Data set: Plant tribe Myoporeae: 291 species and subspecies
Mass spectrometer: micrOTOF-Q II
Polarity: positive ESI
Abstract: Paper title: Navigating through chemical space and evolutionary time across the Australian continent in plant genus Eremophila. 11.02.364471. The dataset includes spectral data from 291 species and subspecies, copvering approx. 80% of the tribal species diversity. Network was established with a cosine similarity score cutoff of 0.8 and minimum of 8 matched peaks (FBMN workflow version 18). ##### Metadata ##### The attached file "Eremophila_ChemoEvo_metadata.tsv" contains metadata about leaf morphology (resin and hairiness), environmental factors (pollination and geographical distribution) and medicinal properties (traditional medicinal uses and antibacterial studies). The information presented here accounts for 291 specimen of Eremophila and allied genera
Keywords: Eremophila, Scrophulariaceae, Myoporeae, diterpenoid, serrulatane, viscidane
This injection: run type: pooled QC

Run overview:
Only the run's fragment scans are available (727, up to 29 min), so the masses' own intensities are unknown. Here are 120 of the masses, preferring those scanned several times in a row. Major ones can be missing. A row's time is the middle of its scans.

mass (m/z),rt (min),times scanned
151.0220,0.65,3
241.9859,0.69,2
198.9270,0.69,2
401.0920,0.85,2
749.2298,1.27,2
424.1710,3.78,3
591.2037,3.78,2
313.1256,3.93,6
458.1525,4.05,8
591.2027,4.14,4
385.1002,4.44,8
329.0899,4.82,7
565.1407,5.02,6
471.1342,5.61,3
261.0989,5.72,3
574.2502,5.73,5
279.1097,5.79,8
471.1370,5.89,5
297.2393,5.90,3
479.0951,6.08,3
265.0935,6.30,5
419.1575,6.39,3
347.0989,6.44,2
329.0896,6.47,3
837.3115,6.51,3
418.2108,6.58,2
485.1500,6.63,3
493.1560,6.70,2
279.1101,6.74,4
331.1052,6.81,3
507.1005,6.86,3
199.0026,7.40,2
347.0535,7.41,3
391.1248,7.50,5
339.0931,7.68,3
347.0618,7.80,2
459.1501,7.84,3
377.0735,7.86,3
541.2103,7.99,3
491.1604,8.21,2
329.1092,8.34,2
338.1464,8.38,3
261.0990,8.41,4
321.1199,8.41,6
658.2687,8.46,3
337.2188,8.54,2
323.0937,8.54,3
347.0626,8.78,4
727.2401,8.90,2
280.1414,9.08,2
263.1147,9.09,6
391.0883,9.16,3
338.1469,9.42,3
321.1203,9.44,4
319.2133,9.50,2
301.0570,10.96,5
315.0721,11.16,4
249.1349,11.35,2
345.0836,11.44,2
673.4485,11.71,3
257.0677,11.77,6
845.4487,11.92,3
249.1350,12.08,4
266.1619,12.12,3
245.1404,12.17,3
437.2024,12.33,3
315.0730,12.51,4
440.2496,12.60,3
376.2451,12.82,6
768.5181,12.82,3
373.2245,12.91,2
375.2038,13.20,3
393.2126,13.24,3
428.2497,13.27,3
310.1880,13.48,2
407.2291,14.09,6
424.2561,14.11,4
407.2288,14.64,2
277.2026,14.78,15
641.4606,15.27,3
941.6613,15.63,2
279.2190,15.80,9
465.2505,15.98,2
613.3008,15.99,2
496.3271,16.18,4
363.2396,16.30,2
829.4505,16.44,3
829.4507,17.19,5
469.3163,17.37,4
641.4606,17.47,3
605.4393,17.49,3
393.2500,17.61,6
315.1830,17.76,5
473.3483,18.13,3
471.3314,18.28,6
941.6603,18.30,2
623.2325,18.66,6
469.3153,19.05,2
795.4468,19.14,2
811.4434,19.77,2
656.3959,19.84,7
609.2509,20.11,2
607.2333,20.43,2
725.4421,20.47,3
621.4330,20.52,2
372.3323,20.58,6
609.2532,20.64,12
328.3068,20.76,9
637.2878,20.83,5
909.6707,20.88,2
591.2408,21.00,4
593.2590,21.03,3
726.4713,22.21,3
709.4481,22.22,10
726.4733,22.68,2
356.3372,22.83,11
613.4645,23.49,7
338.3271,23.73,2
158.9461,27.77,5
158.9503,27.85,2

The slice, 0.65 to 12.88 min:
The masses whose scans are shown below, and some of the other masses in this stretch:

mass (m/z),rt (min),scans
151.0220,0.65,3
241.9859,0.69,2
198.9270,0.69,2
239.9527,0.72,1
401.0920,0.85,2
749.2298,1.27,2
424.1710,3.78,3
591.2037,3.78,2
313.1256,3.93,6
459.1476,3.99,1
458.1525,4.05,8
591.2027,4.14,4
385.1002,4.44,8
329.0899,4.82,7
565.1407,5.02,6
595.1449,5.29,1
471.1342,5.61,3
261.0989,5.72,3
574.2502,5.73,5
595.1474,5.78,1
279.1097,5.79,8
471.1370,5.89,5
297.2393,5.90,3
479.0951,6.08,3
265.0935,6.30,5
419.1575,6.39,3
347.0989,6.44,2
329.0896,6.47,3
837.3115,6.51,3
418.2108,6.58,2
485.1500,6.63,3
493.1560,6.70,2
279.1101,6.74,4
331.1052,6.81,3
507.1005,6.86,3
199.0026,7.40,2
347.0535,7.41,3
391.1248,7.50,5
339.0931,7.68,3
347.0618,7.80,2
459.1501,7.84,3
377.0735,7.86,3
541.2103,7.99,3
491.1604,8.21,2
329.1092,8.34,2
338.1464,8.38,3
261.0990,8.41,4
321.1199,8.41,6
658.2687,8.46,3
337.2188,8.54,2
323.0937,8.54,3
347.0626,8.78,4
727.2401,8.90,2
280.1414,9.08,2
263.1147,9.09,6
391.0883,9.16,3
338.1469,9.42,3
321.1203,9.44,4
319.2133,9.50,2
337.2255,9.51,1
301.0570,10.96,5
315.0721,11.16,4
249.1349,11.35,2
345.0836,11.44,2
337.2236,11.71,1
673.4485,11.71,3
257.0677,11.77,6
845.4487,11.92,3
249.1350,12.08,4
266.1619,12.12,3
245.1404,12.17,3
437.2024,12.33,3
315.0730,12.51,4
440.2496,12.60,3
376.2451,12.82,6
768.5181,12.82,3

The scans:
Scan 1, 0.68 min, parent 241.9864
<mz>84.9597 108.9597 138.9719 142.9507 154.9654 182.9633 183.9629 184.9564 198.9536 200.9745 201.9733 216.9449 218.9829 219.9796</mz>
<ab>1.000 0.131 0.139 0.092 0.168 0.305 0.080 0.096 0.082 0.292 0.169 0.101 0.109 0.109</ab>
Reads as inorganic or metal-containing ion. Confidence 0.80.

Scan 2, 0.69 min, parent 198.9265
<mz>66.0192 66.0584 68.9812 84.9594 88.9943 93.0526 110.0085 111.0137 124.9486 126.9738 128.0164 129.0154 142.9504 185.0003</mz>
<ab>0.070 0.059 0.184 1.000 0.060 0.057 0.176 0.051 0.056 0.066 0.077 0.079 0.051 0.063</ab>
Reads as inorganic or metal-containing ion. A better scan would help confirm this. Confidence 0.68.

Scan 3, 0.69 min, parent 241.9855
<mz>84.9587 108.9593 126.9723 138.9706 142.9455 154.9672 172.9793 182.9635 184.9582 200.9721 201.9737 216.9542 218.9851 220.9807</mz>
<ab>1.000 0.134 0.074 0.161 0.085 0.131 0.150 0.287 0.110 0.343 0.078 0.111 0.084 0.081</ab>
Reads as inorganic or metal-containing ion. Confidence 0.80.

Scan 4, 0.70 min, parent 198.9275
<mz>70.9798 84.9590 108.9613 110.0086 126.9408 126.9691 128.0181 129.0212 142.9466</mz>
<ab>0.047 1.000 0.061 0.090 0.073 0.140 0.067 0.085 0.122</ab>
Reads as inorganic or metal-containing ion. A better scan would help confirm this. Confidence 0.54.

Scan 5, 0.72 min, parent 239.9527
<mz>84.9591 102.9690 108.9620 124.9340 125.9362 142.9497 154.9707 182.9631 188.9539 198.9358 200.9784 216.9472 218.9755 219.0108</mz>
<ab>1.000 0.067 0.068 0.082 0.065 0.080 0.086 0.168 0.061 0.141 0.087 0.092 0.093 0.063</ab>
Reads as inorganic or metal-containing ion. Confidence 0.80.

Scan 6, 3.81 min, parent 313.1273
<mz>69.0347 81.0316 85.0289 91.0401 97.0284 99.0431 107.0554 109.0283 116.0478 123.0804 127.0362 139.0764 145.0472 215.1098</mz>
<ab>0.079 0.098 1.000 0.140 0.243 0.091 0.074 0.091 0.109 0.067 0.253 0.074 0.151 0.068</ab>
Best ion formula, uncertain: C15H21O7+. Confidence 0.51.
Annotated peaks:
- 69.0347 C4H5O+
- 81.0316 C5H5O+
- 85.0289 C4H5O2+
- 91.0401 C3H7O3+
- 97.0284 C5H5O2+
- 99.0431 C5H7O2+
- 109.0283 C6H5O2+
- 123.0804 C8H11O+
- 139.0764 C8H11O2+

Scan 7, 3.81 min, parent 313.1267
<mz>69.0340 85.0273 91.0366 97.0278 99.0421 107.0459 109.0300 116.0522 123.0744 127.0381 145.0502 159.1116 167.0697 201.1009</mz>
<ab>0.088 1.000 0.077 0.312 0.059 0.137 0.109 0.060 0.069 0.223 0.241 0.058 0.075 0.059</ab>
Best ion formula, uncertain: C15H21O7+. Confidence 0.51.
Annotated peaks:
- 69.0340 C4H5O+
- 85.0273 C4H5O2+
- 97.0278 C5H5O2+
- 99.0421 C5H7O2+
- 109.0300 C6H5O2+
- 127.0381 C6H7O3+
- 145.0502 C6H9O4+
- 167.0697 C9H11O3+

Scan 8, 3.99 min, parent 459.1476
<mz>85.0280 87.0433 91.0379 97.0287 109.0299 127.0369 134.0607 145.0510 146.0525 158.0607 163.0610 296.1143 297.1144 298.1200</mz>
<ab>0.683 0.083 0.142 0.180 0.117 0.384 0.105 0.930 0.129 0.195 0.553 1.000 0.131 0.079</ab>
Best ion formula, uncertain: C20H27O12+. Confidence 0.79.
Annotated peaks:
- 85.0280 C4H5O2+
- 87.0433 C4H7O2+
- 91.0379 C3H7O3+
- 97.0287 C5H5O2+
- 109.0299 C6H5O2+
- 145.0510 C6H9O4+
- 163.0610 C6H11O5+
Structure candidates for C20H28O13 [M+H-H2O]+, most likely first:
- Amygdalinic acid, O=C(O)C(OC1OC(COC2OC(CO)C(O)C(O)C2O)C(O)C(O)C1O)c1ccccc1 (0.16)
- not listed (0.84)

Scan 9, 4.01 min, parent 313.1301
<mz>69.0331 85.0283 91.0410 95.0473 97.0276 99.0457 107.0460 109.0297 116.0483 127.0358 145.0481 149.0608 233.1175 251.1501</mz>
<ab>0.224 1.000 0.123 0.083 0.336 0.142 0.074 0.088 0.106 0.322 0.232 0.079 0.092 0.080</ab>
Best ion formula, uncertain: C15H21O7+. A better scan would help confirm this. Confidence 0.66.
Annotated peaks:
- 69.0331 C4H5O+
- 85.0283 C4H5O2+
- 95.0473 C6H7O+
- 97.0276 C5H5O2+
- 99.0457 C5H7O2+
- 109.0297 C6H5O2+
- 145.0481 C6H9O4+
- 149.0608 C9H9O2+
- 233.1175 C14H17O3+ (CH4O4 lost)

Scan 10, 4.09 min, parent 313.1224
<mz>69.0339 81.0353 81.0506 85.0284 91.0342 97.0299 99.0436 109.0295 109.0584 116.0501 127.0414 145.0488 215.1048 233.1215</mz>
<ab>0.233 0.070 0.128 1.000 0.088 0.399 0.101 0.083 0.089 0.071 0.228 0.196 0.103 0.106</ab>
Best ion formula, uncertain: C15H21O7+. Confidence 0.51.
Annotated peaks:
- 69.0339 C4H5O+
- 81.0353 C5H5O+
- 85.0284 C4H5O2+
- 97.0299 C5H5O2+
- 99.0436 C5H7O2+
- 109.0295 C6H5O2+
- 145.0488 C6H9O4+
- 215.1048 C14H15O2+

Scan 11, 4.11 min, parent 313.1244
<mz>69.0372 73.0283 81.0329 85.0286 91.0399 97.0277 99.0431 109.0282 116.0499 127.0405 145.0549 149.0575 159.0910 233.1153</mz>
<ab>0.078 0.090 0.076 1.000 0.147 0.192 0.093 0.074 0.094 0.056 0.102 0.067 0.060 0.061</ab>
Best ion formula, uncertain: C15H21O7+. Confidence 0.51.
Annotated peaks:
- 73.0283 C3H5O2+
- 81.0329 C5H5O+
- 85.0286 C4H5O2+
- 91.0399 C3H7O3+
- 97.0277 C5H5O2+
- 99.0431 C5H7O2+
- 109.0282 C6H5O2+
- 127.0405 C6H7O3+
- 233.1153 C14H17O3+ (CH4O4 lost)

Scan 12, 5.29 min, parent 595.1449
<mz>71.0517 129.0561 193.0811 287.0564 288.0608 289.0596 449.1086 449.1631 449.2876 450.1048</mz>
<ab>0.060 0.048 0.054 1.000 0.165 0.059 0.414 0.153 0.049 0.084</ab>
C30H27O13+; most likely C30H26O13 as [M+H]+. No structure assigned. Confidence 0.72.
Annotated peaks:
- 129.0561 C6H9O3+
- 287.0564 C15H11O6+
- 449.1086 C21H21O11+
- 449.1631 C26H25O7+
Structure candidates for C30H26O13 [M+H]+, most likely first:
- Tiliroside, O=C(C=Cc1ccc(O)cc1)OCC1OC(Oc2c(-c3ccc(O)cc3)oc3cc(O)cc(O)c3c2=O)C(O)C(O)C1O (0.10)
- buddlenoid A, O=C(C=Cc1ccc(O)cc1)OCC1OC(Oc2cc(O)c3c(=O)c(O)c(-c4ccc(O)cc4)oc3c2)C(O)C(O)C1O (0.05)
- O=C(C=Cc1ccc(O)cc1)OCC1OC(Oc2cc3c(O)cc(=O)cc-3oc2-c2ccc(O)c(O)c2)C(O)C(O)C1O (0.04)
- 7-O-(4-Hydroxycinnamoyl) astragalin, O=C(C=Cc1ccc(O)cc1)Oc1cc(O)c2c(=O)c(OC3OC(CO)C(O)C(O)C3O)c(-c3ccc(O)cc3)oc2c1 (0.03)
- not listed (0.78)

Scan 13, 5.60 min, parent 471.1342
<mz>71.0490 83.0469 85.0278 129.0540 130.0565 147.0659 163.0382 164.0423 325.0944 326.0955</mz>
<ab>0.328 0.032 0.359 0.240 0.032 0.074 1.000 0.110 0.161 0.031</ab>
Reads as metal adduct ion. Confidence 0.58.

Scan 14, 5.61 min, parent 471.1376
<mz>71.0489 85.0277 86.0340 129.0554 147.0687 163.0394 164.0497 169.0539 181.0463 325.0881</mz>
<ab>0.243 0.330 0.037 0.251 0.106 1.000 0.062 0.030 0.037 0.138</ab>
Reads as metal adduct ion. Confidence 0.58.

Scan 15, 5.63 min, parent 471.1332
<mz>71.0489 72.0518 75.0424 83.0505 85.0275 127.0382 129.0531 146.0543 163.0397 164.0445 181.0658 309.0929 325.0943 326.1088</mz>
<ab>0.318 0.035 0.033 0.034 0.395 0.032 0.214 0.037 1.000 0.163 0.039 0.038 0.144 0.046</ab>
Reads as metal adduct ion. Confidence 0.58.

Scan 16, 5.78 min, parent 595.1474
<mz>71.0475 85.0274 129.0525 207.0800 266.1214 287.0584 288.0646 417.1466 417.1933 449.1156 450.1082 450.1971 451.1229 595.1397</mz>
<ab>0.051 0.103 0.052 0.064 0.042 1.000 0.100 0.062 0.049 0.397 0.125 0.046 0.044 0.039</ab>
C30H27O13+; most likely C30H26O13 as [M+H]+. No structure assigned. Confidence 0.72.
Annotated peaks:
- 71.0475 C4H7O+
- 85.0274 C4H5O2+
- 207.0800 C15H11O+
- 287.0584 C8H15O11+
- 595.1397 precursor
Structure candidates for C30H26O13 [M+H]+, most likely first:
- Tiliroside, O=C(C=Cc1ccc(O)cc1)OCC1OC(Oc2c(-c3ccc(O)cc3)oc3cc(O)cc(O)c3c2=O)C(O)C(O)C1O (0.10)
- buddlenoid A, O=C(C=Cc1ccc(O)cc1)OCC1OC(Oc2cc(O)c3c(=O)c(O)c(-c4ccc(O)cc4)oc3c2)C(O)C(O)C1O (0.05)
- O=C(C=Cc1ccc(O)cc1)OCC1OC(Oc2cc3c(O)cc(=O)cc-3oc2-c2ccc(O)c(O)c2)C(O)C(O)C1O (0.04)
- 7-O-(4-Hydroxycinnamoyl) astragalin, O=C(C=Cc1ccc(O)cc1)Oc1cc(O)c2c(=O)c(OC3OC(CO)C(O)C(O)C3O)c(-c3ccc(O)cc3)oc2c1 (0.03)
- not listed (0.78)

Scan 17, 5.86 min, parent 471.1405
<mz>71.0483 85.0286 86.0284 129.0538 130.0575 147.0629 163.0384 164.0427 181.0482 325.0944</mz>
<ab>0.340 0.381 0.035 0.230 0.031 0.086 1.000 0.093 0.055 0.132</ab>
Reads as metal adduct ion. Confidence 0.58.

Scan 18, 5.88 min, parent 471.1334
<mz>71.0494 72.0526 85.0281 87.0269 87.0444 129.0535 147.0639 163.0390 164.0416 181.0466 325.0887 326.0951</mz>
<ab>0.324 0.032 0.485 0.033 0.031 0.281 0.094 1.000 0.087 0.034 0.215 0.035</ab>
Reads as metal adduct ion. Confidence 0.58.

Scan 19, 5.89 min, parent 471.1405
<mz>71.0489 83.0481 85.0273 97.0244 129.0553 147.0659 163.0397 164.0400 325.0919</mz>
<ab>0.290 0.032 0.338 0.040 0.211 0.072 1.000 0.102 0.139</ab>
Reads as metal adduct ion. Confidence 0.58.

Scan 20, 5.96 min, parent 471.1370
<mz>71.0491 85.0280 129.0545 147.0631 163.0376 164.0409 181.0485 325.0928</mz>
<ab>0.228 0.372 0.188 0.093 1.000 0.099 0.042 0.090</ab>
Reads as metal adduct ion. Confidence 0.58.

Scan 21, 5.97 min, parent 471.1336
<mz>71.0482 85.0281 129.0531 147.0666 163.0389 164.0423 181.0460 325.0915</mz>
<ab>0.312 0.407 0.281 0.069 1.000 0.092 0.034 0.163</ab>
Reads as metal adduct ion. Confidence 0.58.

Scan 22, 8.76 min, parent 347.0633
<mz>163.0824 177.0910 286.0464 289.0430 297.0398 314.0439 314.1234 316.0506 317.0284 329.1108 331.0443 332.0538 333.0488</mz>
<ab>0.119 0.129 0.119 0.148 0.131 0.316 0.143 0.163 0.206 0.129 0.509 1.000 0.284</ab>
Reads as metal adduct ion. A better scan would help confirm this. Confidence 0.73.

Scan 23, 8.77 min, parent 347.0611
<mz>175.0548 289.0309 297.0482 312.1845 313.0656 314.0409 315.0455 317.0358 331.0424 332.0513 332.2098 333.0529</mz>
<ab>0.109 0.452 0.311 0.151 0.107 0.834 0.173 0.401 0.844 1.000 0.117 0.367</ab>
Reads as metal adduct ion. A better scan would help confirm this. Confidence 0.73.

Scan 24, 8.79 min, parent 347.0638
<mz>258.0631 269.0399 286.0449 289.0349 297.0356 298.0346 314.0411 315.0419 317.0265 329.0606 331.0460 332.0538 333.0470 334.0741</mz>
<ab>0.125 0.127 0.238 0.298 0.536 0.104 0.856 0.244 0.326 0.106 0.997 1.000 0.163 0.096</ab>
Reads as metal adduct ion. Confidence 0.75.

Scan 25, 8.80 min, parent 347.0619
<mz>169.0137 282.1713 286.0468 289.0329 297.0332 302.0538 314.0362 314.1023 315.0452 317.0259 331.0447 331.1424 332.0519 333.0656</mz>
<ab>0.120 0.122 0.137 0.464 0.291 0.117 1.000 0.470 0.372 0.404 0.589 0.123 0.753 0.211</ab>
Reads as metal adduct ion. A better scan would help confirm this. Confidence 0.72.

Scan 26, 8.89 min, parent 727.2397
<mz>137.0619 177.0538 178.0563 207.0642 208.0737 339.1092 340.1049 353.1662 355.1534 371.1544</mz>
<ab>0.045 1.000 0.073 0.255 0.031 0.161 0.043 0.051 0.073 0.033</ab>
Best ion formula, uncertain: C33H43O18+. Confidence 0.68.
Annotated peaks:
- 177.0538 C10H9O3+
- 207.0642 C11H11O4+
- 339.1092 C16H19O8+
- 355.1534 C21H23O5+

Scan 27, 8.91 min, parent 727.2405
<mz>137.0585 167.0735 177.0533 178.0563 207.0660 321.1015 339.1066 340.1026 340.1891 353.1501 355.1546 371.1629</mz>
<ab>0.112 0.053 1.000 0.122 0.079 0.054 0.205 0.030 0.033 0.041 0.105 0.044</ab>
Best ion formula, uncertain: C33H43O18+. Confidence 0.68.
Annotated peaks:
- 137.0585 C8H9O2+
- 177.0533 C10H9O3+
- 207.0660 C11H11O4+
- 321.1015 C9H21O12+
- 339.1066 C16H19O8+
- 353.1501 C25H21O2+
- 355.1546 C21H23O5+
- 371.1629 C25H23O3+

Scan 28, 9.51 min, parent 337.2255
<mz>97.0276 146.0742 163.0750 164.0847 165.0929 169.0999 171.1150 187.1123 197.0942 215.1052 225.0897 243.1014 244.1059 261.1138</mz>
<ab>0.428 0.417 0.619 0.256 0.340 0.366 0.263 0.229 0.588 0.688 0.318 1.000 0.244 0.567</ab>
Probably not a sample metabolite as such: calcium adduct ion, CaC18H35NO2+. Confidence 0.53.

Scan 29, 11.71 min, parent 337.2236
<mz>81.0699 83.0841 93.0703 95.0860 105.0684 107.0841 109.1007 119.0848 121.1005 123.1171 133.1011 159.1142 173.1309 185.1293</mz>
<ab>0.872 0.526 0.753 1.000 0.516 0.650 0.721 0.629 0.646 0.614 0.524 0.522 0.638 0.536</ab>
Best ion formula, uncertain: C17H29N4O3+. This spectrum alone may not be enough to confirm it. Confidence 0.50.
Annotated peaks:
- 81.0699 C6H9+
- 83.0841 C6H11+
- 93.0703 C7H9+
- 95.0860 C7H11+
- 105.0684 C8H9+
- 107.0841 C8H11+
- 109.1007 C8H13+
- 119.0848 C9H11+
- 121.1005 C9H13+
- 123.1171 C9H15+
- 133.1011 C10H13+
- 159.1142 C7H15N2O2+
- 173.1309 C13H17+
- 185.1293 C9H17N2O2+

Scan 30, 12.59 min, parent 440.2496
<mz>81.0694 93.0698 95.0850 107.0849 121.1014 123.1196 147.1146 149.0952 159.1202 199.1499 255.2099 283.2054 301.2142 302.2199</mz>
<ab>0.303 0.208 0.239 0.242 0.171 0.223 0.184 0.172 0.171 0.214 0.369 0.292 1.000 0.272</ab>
Best ion formula, uncertain: C23H38NO5S+. Confidence 0.68.
Annotated peaks:
- 81.0694 C6H9+
- 93.0698 C7H9+
- 95.0850 C7H11+
- 107.0849 C8H11+
- 121.1014 C9H13+
- 149.0952 C10H13O+
- 159.1202 C9H19S+
- 255.2099 C19H27+
- 301.2142 C20H29O2+
Structure candidates for C23H37NO5S [M+H]+, most likely first:
- LTE4, CCCCCC=CCC=CC=CC=CC(SCC(N)C(=O)O)C(O)CCCC(=O)O (0.26)
- not listed (0.74)

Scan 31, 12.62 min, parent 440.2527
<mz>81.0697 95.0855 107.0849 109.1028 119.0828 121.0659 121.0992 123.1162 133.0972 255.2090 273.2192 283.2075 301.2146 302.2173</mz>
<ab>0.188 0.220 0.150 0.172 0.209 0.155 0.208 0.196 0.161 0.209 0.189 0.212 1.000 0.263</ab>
Best ion formula, uncertain: C25H34N3O4+. This spectrum alone may not be enough to confirm it. Confidence 0.58.
Annotated peaks:
- 81.0697 C6H9+
- 95.0855 C7H11+
- 107.0849 C8H11+
- 109.1028 C8H13+
- 119.0828 C4H11N2O2+
- 121.0659 C8H9O+
- 121.0992 C9H13+
- 123.1162 C9H15+
- 133.0972 C5H13N2O2+
- 283.2075 C20H27O+

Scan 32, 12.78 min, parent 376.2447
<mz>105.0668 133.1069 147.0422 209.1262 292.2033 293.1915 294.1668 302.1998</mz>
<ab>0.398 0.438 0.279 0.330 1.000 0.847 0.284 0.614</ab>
Best ion formula, uncertain: C22H34NO4+. A better scan would help confirm this. Confidence 0.83.
Annotated peaks:
- 147.0422 C9H7O2+
- 293.1915 C21H25O+
- 294.1668 C16H24NO4+ (C6H10 lost)

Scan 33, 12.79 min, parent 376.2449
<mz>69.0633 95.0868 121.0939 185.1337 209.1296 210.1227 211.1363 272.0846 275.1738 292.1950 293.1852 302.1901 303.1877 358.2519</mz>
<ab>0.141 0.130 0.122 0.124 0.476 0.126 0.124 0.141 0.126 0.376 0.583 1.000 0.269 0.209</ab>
Best ion formula, uncertain: C22H34NO4+. A better scan would help confirm this.

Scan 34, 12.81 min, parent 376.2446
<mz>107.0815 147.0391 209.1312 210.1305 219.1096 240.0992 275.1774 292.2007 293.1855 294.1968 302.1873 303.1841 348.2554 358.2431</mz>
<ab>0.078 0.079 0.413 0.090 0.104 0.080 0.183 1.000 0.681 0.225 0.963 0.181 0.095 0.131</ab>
Best ion formula, uncertain: C22H34NO4+. A better scan would help confirm this. Confidence 0.82.
Annotated peaks:
- 275.1774 C21H23+
- 348.2554 C21H34NO3+ (CO lost)

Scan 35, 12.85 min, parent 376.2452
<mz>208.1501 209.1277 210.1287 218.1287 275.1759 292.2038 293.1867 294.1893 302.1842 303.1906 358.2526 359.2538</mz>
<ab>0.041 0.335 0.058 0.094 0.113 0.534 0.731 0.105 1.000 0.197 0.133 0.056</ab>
Best ion formula, uncertain: C22H34NO4+. A better scan would help confirm this. Confidence 0.81.
Annotated peaks:
- 275.1759 C21H23+
- 292.2038 C21H26N+
- 293.1867 C21H25O+

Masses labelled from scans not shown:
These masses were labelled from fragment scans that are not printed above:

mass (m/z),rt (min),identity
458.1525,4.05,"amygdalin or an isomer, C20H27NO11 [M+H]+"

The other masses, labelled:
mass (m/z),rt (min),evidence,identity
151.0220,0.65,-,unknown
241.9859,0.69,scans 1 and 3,probably an inorganic or metal-containing ion
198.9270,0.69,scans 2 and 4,probably an inorganic or metal-containing ion
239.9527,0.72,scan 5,probably an inorganic or metal-containing ion
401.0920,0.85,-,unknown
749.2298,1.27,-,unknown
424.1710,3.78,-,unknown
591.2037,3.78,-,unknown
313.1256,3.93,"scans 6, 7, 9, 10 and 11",tentatively C15H21O7+
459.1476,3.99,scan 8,tentatively C20H27O12+
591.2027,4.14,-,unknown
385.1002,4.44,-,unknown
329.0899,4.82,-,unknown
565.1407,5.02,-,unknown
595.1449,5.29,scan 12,probably C30H26O13 [M+H]+
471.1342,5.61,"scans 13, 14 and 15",probably a metal adduct ion
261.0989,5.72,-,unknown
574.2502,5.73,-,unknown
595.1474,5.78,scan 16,probably C30H26O13 [M+H]+
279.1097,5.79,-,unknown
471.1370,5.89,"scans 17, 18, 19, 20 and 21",probably a metal adduct ion
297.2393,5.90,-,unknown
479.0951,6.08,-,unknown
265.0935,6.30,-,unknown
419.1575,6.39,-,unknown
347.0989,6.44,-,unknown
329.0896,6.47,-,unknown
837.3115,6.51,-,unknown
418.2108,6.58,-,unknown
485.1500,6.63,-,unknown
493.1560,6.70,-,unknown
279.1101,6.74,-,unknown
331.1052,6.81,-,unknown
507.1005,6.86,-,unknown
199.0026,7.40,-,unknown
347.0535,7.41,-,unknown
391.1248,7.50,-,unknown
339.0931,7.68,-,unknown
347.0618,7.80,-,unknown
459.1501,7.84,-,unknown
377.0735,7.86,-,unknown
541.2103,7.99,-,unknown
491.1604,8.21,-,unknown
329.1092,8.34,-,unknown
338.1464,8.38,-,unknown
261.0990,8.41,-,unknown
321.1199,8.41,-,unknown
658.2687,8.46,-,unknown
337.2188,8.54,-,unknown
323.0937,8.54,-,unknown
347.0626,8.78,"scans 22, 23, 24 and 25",probably a metal adduct ion
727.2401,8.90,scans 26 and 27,tentatively C33H43O18+
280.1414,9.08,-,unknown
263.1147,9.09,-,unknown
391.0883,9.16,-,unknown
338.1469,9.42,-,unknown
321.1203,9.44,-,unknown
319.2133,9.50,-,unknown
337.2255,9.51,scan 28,probably a calcium adduct ion
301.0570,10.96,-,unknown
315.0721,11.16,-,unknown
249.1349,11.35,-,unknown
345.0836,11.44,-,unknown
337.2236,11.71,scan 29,tentatively C17H29N4O3+
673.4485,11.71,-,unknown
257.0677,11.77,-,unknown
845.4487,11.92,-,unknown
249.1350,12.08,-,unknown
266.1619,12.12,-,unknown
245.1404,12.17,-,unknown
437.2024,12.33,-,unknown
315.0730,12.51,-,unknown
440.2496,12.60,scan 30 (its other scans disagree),tentatively C23H38NO5S+
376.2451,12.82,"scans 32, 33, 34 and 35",tentatively C22H34NO4+
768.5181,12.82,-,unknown